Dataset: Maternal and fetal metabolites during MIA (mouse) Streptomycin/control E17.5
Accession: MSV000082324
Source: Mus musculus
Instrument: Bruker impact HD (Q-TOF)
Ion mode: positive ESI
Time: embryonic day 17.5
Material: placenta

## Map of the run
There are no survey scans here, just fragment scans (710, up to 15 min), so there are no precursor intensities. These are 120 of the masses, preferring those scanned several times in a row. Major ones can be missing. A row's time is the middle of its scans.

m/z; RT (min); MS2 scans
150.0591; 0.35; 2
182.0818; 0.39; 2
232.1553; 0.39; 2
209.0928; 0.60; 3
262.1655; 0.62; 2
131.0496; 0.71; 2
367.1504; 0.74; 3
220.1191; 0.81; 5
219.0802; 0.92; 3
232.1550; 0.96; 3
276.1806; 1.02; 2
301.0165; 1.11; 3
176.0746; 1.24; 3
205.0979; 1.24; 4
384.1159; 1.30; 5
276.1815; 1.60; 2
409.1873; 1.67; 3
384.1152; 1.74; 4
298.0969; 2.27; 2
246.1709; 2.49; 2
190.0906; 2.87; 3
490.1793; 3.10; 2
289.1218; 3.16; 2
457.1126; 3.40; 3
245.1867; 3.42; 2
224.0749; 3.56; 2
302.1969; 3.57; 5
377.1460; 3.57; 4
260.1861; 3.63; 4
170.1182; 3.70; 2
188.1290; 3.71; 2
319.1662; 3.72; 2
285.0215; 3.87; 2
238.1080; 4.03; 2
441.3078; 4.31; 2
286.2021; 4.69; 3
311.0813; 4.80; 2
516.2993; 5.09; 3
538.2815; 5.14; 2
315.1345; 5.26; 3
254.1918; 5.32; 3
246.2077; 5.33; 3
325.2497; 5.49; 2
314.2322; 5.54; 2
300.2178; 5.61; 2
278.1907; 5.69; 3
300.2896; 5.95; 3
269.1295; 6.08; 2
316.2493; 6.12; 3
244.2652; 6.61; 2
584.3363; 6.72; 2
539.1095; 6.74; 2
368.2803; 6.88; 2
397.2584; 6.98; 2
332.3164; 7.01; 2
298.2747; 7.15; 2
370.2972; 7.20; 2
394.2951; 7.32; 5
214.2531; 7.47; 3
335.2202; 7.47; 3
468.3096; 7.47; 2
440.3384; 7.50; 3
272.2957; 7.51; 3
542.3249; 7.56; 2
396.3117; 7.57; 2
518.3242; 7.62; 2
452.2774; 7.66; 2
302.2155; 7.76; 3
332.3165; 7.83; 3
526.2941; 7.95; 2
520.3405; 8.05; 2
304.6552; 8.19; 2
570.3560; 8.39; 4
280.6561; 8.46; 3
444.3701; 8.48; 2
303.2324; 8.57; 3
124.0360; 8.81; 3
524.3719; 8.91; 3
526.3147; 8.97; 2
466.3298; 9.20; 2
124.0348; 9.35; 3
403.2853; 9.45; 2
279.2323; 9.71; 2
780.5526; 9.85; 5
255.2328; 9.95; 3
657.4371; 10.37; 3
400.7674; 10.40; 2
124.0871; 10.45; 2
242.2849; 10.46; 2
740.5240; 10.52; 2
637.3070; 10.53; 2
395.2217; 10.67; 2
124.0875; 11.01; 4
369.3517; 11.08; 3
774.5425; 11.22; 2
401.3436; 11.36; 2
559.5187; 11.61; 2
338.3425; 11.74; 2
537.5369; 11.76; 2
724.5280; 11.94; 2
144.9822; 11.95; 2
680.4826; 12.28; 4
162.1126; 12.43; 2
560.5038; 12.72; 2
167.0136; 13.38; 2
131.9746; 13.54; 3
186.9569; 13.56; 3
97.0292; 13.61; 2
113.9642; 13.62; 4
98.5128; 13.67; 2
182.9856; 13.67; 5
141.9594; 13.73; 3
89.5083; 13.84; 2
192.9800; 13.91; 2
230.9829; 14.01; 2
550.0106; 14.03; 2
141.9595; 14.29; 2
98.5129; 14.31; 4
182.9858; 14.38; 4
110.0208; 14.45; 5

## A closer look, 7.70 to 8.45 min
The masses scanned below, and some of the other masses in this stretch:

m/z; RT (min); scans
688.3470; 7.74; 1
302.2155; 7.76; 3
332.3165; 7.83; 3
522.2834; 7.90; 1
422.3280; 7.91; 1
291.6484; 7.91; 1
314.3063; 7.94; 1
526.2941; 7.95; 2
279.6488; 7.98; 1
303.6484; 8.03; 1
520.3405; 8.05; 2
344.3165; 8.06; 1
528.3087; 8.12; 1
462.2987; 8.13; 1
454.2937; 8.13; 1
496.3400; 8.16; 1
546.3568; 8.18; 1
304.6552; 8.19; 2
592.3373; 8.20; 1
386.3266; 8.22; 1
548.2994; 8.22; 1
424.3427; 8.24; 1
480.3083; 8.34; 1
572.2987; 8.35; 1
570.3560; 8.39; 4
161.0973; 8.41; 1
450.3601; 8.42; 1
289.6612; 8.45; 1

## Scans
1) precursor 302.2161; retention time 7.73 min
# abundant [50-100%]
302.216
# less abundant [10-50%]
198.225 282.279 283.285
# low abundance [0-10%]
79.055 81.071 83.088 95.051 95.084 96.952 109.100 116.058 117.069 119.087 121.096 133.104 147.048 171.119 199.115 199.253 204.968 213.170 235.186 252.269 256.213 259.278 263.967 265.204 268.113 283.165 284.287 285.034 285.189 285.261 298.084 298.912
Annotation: Tentative composition C16H32NO2S+. This scan alone may not settle the call.

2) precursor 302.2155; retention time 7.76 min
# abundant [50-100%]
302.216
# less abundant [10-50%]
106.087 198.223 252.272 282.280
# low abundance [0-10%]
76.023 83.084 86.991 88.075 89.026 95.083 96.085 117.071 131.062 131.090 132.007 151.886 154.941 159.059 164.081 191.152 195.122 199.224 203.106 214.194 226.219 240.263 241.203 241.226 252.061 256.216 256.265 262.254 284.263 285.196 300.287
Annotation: Tentative composition C16H32NO2S+. This scan alone may not settle the call.

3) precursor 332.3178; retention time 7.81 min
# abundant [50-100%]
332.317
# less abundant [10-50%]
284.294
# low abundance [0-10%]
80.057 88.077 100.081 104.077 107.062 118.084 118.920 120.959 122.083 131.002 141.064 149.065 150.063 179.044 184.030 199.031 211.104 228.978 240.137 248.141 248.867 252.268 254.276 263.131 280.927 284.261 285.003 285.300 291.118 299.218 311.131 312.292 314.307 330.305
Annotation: Tentative composition C19H42NO3+. This scan alone may not settle the call.

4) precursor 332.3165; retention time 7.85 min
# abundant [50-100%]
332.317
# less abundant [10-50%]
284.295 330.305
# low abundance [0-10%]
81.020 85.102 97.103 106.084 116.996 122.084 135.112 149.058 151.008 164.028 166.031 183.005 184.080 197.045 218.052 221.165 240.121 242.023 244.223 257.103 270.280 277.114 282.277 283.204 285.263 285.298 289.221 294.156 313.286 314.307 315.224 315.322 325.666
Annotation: The ion is C19H42NO3+. (p = 0.92).
Peak formulas, by exact mass: m/z 332.317 C19H42NO3+ (precursor); m/z 314.307 C19H40NO2+; m/z 284.295 C18H38NO+; m/z 97.103 C7H13+; m/z 85.102 C6H13+

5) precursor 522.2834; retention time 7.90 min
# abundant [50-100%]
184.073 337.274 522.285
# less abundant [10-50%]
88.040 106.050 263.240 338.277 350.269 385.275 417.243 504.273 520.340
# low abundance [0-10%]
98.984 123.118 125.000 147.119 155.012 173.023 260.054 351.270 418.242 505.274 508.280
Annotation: The ion is C24H45NO9P+. (p = 0.98).
Peak formulas, by exact mass: m/z 522.285 C24H45NO9P+ (precursor); m/z 504.273 C24H43NO8P+; m/z 417.243 C21H38O6P+; m/z 385.275 C18H42O6P+; m/z 350.269 C21H36NO3+; m/z 260.054 C6H15NO8P+; m/z 184.073 C5H15NO4P+; m/z 155.012 C3H8O5P+; m/z 125.000 C2H6O4P+; m/z 106.050 C3H8NO3+; m/z 88.040 C3H6NO2+

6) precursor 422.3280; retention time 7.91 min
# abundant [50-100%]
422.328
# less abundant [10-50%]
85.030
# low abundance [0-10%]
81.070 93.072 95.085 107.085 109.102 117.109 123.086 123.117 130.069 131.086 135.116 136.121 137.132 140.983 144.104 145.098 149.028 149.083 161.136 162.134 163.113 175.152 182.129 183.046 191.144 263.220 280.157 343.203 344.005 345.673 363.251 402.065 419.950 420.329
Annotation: The ion is C25H44NO4+. (p = 1.00).
Peak formulas, by exact mass: m/z 422.328 C25H44NO4+ (precursor); m/z 191.144 C13H19O+; m/z 163.113 C11H15O+; m/z 131.086 C10H11+; m/z 123.117 C9H15+; m/z 109.102 C8H13+; m/z 95.085 C7H11+; m/z 85.030 C4H5O2+; m/z 81.070 C6H9+

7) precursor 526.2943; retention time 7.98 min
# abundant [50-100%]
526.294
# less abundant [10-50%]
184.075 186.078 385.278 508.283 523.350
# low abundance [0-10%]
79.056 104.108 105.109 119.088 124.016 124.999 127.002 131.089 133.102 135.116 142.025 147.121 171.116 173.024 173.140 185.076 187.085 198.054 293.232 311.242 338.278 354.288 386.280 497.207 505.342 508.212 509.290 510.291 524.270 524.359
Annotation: Tentative composition C27H45NO7P+.

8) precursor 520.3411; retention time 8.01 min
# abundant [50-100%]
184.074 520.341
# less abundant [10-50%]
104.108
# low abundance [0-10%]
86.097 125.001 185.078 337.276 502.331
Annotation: Lipid: LPC 18:2 (C26H50NO7P, [M+H]+).
Peak formulas, by exact mass: m/z 520.341 C26H51NO7P+ (precursor); m/z 502.331 C26H49NO6P+; m/z 184.074 C5H15NO4P+; m/z 125.001 C2H6O4P+; m/z 104.108 C5H14NO+

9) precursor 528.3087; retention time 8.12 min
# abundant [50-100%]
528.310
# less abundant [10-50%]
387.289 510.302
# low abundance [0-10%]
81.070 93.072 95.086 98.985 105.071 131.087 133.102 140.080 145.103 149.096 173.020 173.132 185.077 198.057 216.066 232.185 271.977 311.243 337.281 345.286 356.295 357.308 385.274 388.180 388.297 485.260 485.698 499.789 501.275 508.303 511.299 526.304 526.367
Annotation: Lipid: LPE 22:5 (C27H46NO7P, [M+H]+).
Peak formulas, by exact mass: m/z 528.310 C27H47NO7P+ (precursor); m/z 510.302 C27H45NO6P+; m/z 385.274 C18H42O6P+; m/z 216.066 C12H10NO3+; m/z 133.102 C10H13+; m/z 105.071 C8H9+; m/z 98.985 H4O4P+; m/z 95.086 C7H11+; m/z 81.070 C6H9+

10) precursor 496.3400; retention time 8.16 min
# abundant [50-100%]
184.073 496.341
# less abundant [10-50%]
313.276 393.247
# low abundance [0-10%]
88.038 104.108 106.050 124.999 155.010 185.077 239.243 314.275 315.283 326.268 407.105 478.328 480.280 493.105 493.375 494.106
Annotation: Fragments are those of a lysophosphatidylcholine. Mass fits LPC 16:0, C24H50NO7P, as [M+H]+.
Peak formulas, by exact mass: m/z 496.341 C24H51NO7P+ (precursor); m/z 313.276 C19H37O3+; m/z 184.073 C5H15NO4P+; m/z 155.010 C3H8O5P+; m/z 106.050 C3H8NO3+; m/z 104.108 C5H14NO+

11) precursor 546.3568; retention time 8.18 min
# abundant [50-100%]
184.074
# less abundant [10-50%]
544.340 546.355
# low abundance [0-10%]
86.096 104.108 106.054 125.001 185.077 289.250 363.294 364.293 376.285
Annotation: LPC 20:3, C28H52NO7P, [M+H]+; lysophosphatidylcholine by its class-specific fragments.
Peak formulas, by exact mass: m/z 546.355 C28H53NO7P+ (precursor); m/z 184.074 C5H15NO4P+; m/z 125.001 C2H6O4P+; m/z 104.108 C5H14NO+

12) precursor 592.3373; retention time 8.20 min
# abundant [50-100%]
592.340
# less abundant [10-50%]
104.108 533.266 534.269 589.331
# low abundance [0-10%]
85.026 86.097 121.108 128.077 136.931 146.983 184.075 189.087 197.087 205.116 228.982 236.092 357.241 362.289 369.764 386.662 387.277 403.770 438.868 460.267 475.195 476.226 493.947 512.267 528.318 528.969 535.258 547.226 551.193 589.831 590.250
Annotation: Likely the lipid LPC 22:5 (C30H52NO7P, [M+Na]+). (p = 0.76).
Peak formulas, by exact mass: m/z 592.340 C30H52NNaO7P+ (precursor); m/z 533.266 C27H43NaO7P+; m/z 236.092 C12H14NO4+; m/z 146.983 C2H5NaO4P+; m/z 104.108 C5H14NO+; m/z 86.097 C5H12N+; m/z 85.026 C2H6NaO2+

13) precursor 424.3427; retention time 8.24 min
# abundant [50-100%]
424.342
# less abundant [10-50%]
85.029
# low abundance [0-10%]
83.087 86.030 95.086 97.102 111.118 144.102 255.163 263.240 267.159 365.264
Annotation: The ion is C25H46NO4+. This scan alone may not settle the call. (p = 0.97).
Peak formulas, by exact mass: m/z 424.342 C25H46NO4+ (precursor); m/z 97.102 C7H13+; m/z 85.029 C4H5O2+; m/z 83.087 C6H11+

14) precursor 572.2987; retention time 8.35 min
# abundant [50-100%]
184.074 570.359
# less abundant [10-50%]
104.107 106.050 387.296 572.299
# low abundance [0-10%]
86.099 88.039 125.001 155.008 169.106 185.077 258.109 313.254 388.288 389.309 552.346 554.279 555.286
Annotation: By mass alone: 106.050 C3H8NO3+, 104.107 C5H14NO+, 88.039 C3H6NO2+. Formula: undetermined. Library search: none.

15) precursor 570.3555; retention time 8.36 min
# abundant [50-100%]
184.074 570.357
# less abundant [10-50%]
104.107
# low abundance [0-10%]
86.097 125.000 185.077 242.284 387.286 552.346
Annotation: Fragments are those of a lysophosphatidylcholine. Mass fits LPC 22:5, C30H52NO7P, as [M+H]+.
Peak formulas, by exact mass: m/z 570.357 C30H53NO7P+ (precursor); m/z 552.346 C30H51NO6P+; m/z 184.074 C5H15NO4P+; m/z 125.000 C2H6O4P+; m/z 104.107 C5H14NO+; m/z 86.097 C5H12N+

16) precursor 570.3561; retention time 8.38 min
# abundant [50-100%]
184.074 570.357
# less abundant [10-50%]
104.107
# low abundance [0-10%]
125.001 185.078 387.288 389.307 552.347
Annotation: [M+H]+ of LPC 22:5, C30H52NO7P (rule-based lipid annotation).
Peak formulas, by exact mass: m/z 570.357 C30H53NO7P+ (precursor); m/z 552.347 C30H51NO6P+; m/z 389.307 C25H41O3+; m/z 184.074 C5H15NO4P+; m/z 125.001 C2H6O4P+; m/z 104.107 C5H14NO+

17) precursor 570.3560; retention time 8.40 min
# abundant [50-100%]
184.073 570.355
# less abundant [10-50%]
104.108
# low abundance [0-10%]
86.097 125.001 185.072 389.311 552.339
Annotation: Level 3: LPC 22:5 | C30H52NO7P | [M+H]+.
Peak formulas, by exact mass: m/z 570.355 C30H53NO7P+ (precursor); m/z 125.001 C2H6O4P+; m/z 104.108 C5H14NO+

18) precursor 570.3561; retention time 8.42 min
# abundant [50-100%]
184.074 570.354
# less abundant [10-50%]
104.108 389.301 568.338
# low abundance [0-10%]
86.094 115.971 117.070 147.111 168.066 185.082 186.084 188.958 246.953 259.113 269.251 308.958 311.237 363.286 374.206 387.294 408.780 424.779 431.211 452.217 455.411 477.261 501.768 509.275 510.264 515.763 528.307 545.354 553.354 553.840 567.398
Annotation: [M+H]+ of LPC 22:5, C30H52NO7P (rule-based lipid annotation). Double-bond position and branching are not determined.
Peak formulas, by exact mass: m/z 570.354 C30H53NO7P+ (precursor); m/z 259.113 C19H15O+; m/z 185.082 C9H13O4+; m/z 184.074 C5H15NO4P+; m/z 168.066 C8H10NO3+; m/z 117.070 C9H9+; m/z 104.108 C5H14NO+

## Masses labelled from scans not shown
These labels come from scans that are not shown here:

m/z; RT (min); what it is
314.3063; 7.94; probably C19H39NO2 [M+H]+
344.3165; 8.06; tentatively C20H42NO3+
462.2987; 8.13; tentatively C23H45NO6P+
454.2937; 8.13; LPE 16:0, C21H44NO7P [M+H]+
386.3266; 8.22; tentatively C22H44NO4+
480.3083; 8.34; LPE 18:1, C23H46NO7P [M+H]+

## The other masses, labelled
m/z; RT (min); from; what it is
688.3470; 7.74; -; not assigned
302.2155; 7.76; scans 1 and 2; tentatively C16H32NO2S+
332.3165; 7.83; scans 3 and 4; tentatively C19H42NO3+
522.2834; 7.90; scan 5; C24H45NO9P+
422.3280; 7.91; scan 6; C25H44NO4+
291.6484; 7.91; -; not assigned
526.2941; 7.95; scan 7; tentatively C27H45NO7P+
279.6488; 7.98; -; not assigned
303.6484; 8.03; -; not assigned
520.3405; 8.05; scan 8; LPC 18:2, C26H50NO7P [M+H]+
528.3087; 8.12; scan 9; LPE 22:5, C27H46NO7P [M+H]+
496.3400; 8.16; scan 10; LPC 16:0, C24H50NO7P [M+H]+
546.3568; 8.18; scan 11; LPC 20:3, C28H52NO7P [M+H]+
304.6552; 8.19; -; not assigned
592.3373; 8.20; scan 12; likely LPC 22:5, C30H52NO7P [M+Na]+
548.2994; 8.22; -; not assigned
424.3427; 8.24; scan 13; probably C25H46NO4+
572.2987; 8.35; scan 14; not assigned
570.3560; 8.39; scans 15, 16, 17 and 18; LPC 22:5, C30H52NO7P [M+H]+
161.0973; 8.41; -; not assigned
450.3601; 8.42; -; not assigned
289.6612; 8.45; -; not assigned